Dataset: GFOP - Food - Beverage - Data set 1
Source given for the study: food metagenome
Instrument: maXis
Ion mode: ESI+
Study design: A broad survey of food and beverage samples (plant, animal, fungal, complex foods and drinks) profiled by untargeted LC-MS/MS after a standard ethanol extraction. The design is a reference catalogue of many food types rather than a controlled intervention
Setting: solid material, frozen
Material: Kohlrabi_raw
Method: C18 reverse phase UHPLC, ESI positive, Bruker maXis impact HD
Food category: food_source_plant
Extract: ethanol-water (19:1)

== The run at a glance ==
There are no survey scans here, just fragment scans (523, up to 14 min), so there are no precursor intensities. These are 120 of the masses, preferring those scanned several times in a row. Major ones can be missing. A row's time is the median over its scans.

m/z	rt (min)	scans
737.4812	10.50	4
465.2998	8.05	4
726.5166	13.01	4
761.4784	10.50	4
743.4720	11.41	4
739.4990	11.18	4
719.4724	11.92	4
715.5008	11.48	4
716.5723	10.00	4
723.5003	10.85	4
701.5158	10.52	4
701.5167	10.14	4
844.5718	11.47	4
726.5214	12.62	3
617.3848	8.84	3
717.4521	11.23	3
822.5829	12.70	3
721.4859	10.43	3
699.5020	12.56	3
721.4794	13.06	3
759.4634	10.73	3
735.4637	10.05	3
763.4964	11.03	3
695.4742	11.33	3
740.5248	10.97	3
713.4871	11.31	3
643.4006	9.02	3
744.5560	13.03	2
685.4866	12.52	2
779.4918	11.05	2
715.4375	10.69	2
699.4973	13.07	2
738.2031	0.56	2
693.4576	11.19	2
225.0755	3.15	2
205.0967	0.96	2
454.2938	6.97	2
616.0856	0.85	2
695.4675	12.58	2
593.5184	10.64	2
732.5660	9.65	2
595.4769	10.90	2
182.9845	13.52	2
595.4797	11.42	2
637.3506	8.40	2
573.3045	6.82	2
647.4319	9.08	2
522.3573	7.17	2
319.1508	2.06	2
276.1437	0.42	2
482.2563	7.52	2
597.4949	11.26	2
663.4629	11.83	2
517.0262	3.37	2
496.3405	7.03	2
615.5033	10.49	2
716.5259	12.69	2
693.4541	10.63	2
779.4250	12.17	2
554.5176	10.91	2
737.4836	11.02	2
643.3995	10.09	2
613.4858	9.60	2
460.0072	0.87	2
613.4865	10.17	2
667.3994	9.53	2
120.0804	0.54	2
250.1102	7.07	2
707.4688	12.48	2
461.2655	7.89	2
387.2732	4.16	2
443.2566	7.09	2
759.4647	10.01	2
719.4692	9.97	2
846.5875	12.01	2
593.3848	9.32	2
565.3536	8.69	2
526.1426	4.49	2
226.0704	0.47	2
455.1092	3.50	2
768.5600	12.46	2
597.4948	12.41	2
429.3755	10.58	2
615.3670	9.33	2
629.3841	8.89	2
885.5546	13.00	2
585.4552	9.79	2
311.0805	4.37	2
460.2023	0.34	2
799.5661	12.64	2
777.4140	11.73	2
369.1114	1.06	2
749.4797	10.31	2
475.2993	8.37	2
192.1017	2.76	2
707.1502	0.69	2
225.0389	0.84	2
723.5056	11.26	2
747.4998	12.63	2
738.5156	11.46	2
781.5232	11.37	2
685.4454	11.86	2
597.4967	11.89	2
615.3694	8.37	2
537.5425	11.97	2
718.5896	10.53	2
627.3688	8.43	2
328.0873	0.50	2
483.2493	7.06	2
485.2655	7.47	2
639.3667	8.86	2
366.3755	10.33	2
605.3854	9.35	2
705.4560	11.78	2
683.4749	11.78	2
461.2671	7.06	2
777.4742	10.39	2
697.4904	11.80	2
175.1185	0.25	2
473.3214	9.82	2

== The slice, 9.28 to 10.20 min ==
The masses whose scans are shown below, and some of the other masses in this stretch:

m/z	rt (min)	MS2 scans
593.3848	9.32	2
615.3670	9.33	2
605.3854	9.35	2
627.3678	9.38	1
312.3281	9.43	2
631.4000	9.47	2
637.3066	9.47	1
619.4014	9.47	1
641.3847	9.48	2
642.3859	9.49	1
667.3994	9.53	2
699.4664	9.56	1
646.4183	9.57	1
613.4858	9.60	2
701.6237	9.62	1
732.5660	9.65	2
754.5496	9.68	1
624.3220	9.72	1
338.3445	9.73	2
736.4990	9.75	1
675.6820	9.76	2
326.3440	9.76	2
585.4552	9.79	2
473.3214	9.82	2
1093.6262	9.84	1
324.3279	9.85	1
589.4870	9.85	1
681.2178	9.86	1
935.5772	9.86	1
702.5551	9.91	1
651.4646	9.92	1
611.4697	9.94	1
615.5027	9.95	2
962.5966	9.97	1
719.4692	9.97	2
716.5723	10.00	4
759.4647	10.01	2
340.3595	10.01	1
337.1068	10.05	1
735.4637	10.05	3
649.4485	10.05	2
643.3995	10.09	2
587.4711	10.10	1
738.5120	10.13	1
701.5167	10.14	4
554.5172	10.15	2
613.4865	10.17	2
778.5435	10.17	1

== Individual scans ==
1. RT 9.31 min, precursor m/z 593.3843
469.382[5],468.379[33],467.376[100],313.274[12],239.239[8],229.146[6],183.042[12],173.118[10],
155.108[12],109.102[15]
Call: Best ion formula, uncertain: C30H58O9P+. This ion alone may not settle the call.

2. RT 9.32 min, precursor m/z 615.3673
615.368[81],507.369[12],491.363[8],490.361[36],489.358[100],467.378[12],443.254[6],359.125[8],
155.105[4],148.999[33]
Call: C30H57NaO9P+; most likely C30H57O9P as [M+Na]+. No structure assigned.
Ranked candidates for C30H57O9P [M+Na]+:
- 20% CCCCCCCCCCCCCCCC(=O)OCC(COP(=O)(O)OCC)OC(=O)CCCCCCCC=O (in silico)
- 80% not listed
Peak formulas, by exact mass:
- m/z 359.125 C14H25NaO7P+
- m/z 489.358 C28H50NaO5+
- m/z 507.369 C30H51O6+
- m/z 615.368 precursor

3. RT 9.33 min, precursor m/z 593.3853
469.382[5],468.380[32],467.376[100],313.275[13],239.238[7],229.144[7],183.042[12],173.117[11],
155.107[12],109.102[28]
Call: Elutes with scan 2, and the two masses fit one molecule, C30H57O9P, as [M+Na]+ there and [M+H]+ here. That would make the ion C30H58O9P+.
Ranked candidates for C30H57O9P [M+H]+:
- 20% CCCCCCCCCCCCCCCC(=O)OCC(COP(=O)(O)OCC)OC(=O)CCCCCCCC=O (in silico)
- 80% not listed
Peak formulas, by exact mass:
- m/z 109.102 C8H13+
- m/z 155.107 C9H15O2+
- m/z 173.117 C9H17O3+
- m/z 183.042 C5H12O5P+
- m/z 229.144 C12H21O4+
- m/z 239.238 C16H31O+
- m/z 313.275 C19H37O3+
- m/z 467.376 C28H51O5+

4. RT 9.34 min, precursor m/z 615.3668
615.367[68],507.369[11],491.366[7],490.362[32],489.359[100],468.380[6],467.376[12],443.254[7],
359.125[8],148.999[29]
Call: C30H57NaO9P+; most likely C30H57O9P as [M+Na]+. No structure assigned.

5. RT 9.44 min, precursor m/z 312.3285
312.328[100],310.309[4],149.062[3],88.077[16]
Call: The ion is C20H42NO+. A better scan would help confirm this.

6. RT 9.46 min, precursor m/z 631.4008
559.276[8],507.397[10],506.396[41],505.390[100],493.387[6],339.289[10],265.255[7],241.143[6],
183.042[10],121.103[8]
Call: No formula scored well. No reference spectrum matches.

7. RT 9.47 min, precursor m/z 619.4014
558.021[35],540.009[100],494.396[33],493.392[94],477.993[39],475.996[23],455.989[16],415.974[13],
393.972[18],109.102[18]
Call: No formula scored well. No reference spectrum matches.

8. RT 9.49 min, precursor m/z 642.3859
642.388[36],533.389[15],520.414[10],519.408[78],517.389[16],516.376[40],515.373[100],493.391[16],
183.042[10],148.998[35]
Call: No formula scored well. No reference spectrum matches.

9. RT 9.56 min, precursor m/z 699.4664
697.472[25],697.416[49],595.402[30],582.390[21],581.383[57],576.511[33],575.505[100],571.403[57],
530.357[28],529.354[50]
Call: No formula scored well. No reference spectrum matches.

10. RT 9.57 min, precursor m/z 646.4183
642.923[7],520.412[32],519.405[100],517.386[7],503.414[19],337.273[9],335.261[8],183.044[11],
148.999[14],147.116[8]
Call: No formula scored well. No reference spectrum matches.

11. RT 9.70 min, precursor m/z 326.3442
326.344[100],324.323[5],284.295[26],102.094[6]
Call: C21H44NO+; most likely C21H43NO as [M+H]+. No structure assigned. A better scan would help confirm this.
Peak formulas, by exact mass:
- m/z 284.295 C18H38NO+ (loss of C3H6)
- m/z 326.344 precursor

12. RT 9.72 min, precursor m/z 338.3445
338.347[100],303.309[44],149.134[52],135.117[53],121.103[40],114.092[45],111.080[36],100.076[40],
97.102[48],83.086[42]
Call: Small ions: 135.117 C10H15+, 114.092 C6H12NO+, 100.076 C5H10NO+, 97.102 C7H13+, 83.086 C6H11+. No formula scored well. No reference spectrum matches.

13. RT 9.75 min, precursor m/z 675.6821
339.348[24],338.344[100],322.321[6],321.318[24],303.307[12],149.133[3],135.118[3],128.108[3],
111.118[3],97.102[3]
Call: The ion is C44H87N2O2+.

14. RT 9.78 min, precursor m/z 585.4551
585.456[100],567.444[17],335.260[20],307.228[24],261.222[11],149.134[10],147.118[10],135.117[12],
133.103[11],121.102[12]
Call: Neutral losses: H2O to 567.444. Small ions: 135.117 C10H15+, 121.102 C9H13+. No formula scored well. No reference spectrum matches.

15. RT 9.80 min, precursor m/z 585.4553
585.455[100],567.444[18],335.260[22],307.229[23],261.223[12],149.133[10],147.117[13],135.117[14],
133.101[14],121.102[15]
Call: The ion is C37H61O5+. Class: Glycerolipids.
Peak formulas, by exact mass:
- m/z 133.101 C10H13+
- m/z 135.117 C10H15+
- m/z 147.117 C11H15+
- m/z 149.133 C11H17+
- m/z 567.444 C37H59O4+ (loss of H2O)
- m/z 585.455 precursor

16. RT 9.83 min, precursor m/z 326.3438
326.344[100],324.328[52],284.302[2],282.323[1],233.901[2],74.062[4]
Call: Best ion formula, uncertain: C21H44NO+. A better scan would help confirm this.

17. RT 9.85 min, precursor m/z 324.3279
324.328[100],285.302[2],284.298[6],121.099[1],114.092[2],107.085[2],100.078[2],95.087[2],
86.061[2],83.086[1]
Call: Best ion formula, uncertain: C21H42NO+. A better scan would help confirm this.
Peak formulas, by exact mass:
- m/z 83.086 C6H11+
- m/z 107.085 C8H11+
- m/z 114.092 C6H12NO+
- m/z 324.328 precursor

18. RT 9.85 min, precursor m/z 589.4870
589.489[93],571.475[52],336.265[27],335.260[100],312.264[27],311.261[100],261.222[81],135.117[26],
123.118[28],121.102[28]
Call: Neutral losses: H2O to 571.475. Small ions: 135.117 C10H15+, 121.102 C9H13+. No formula scored well. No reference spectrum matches.

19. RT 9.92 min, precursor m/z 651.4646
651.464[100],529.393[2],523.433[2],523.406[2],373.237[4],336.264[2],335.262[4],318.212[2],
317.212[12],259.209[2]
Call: No formula scored well. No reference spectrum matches.

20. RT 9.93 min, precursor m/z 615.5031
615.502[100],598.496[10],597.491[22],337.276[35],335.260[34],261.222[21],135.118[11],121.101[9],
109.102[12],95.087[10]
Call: The ion is C39H67O5+. Class: Glycerolipids.
Peak formulas, by exact mass:
- m/z 109.102 C8H13+
- m/z 121.101 C9H13+
- m/z 261.222 C18H29O+
- m/z 335.260 C21H35O3+
- m/z 597.491 C39H65O4+ (loss of H2O)
- m/z 615.502 precursor

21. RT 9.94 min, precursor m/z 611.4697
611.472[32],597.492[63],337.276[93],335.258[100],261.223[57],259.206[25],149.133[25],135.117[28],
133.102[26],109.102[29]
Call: Best ion formula, uncertain: C39H63O5+.
Peak formulas, by exact mass:
- m/z 109.102 C8H13+
- m/z 133.102 C10H13+
- m/z 135.117 C10H15+
- m/z 149.133 C11H17+
- m/z 259.206 C18H27O+
- m/z 261.223 C18H29O+
- m/z 335.258 C21H35O3+
- m/z 611.472 precursor

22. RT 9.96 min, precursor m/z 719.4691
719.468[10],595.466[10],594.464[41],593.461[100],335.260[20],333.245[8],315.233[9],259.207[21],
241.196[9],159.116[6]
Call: C41H68O8P+; most likely C41H67O8P as [M+H]+. No structure assigned.

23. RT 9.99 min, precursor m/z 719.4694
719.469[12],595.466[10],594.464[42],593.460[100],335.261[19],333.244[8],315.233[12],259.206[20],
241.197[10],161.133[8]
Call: C41H68O8P+; most likely C41H67O8P as [M+H]+. No structure assigned.

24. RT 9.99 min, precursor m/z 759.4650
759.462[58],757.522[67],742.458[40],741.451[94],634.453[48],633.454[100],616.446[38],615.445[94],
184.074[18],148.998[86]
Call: Neutral losses: H2O to 741.451. Tentative formulas, best first: C38H67N2O13+ 0.23. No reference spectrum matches.

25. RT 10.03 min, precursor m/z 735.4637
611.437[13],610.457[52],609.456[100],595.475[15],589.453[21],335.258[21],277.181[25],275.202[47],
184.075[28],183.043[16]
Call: Tentative formulas, best first: C36H67N2O13+ 0.47. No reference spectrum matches.

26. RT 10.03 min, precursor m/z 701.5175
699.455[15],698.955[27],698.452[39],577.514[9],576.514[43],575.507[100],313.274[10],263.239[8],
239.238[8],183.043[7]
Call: The ion is C39H74O8P+.

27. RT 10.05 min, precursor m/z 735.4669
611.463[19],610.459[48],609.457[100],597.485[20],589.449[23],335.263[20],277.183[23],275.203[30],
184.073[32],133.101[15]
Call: Small ions: 133.101 C10H13+. No formula scored well. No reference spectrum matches.

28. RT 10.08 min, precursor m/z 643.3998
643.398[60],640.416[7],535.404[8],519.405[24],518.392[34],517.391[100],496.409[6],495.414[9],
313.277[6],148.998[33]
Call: Best ion formula, uncertain: C32H61NaO9P+.

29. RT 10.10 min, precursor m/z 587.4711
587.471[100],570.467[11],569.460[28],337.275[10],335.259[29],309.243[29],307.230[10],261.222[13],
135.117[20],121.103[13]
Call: Best ion formula, uncertain: C37H63O5+.
Peak formulas, by exact mass:
- m/z 135.117 C10H15+
- m/z 261.222 C18H29O+
- m/z 309.243 C19H33O3+
- m/z 335.259 C21H35O3+
- m/z 337.275 C21H37O3+
- m/z 569.460 C37H61O4+ (loss of H2O)
- m/z 570.467 C37H62O4+•
- m/z 587.471 precursor

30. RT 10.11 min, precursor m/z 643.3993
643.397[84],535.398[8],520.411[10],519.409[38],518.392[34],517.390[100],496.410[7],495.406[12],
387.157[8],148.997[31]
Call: Best ion formula, uncertain: C32H61NaO9P+.

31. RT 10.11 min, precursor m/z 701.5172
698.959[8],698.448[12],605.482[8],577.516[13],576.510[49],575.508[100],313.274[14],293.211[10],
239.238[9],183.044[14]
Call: The ion is C39H74O8P+.

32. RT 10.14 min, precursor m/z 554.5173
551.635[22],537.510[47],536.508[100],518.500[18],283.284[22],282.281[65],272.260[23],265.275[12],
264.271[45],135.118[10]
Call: The ion is C34H68NO4+.

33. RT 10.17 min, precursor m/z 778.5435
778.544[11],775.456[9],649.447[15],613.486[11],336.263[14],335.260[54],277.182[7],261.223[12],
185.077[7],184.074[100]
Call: C44H77NO8P+; most likely C44H76NO8P as [M+H]+. No structure assigned.
Peak formulas, by exact mass:
- m/z 184.074 C5H15NO4P+
- m/z 335.260 C21H35O3+
- m/z 778.544 precursor

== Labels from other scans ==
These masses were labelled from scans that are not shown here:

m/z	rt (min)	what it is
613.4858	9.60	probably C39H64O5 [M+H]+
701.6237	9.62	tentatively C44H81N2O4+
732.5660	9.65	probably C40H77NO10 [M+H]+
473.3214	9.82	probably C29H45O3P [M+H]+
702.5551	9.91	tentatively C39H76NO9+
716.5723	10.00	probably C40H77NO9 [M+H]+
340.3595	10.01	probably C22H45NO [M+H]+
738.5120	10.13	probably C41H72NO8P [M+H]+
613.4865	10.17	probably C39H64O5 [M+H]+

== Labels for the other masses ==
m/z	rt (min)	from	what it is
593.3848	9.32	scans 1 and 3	probably C30H57O9P [M+H]+
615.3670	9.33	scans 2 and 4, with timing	probably [M+Na]+ of the molecule that gives 593.3848 (C30H57O9P)
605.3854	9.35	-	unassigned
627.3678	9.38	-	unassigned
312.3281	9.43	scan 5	probably C20H42NO+
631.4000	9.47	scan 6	unassigned
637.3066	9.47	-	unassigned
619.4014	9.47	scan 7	unassigned
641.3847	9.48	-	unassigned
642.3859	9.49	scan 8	unassigned
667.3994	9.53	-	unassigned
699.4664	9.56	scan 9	unassigned
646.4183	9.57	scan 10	unassigned
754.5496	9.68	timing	probably [M+Na]+ of the molecule that gives 732.5660 (C40H77NO10)
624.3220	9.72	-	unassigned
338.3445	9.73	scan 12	unassigned
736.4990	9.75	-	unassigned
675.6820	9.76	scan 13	probably C44H87N2O2+
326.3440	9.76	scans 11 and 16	probably C21H43NO [M+H]+
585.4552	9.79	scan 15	C37H61O5+
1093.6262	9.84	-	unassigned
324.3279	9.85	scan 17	tentatively C21H42NO+
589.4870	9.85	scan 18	unassigned
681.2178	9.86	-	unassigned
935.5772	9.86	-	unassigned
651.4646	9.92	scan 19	unassigned
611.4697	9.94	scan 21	tentatively C39H63O5+
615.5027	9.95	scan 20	C39H67O5+
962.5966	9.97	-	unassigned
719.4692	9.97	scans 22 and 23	probably C41H67O8P [M+H]+
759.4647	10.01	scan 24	unassigned
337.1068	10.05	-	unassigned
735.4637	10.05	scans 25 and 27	unassigned
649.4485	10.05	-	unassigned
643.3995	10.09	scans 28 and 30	tentatively C32H61NaO9P+
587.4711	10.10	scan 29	tentatively C37H63O5+
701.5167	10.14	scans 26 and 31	probably C39H74O8P+
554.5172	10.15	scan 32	probably C34H68NO4+
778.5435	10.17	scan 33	probably C44H76NO8P [M+H]+

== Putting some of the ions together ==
- At 9.32 min, 2 masses probably come from one molecule, C30H57O9P: 593.3848 [M+H]+ and 615.3670 [M+Na]+.
- At 9.65 min, 2 masses probably come from one molecule, C40H77NO10: 732.5660 [M+H]+ and 754.5496 [M+Na]+.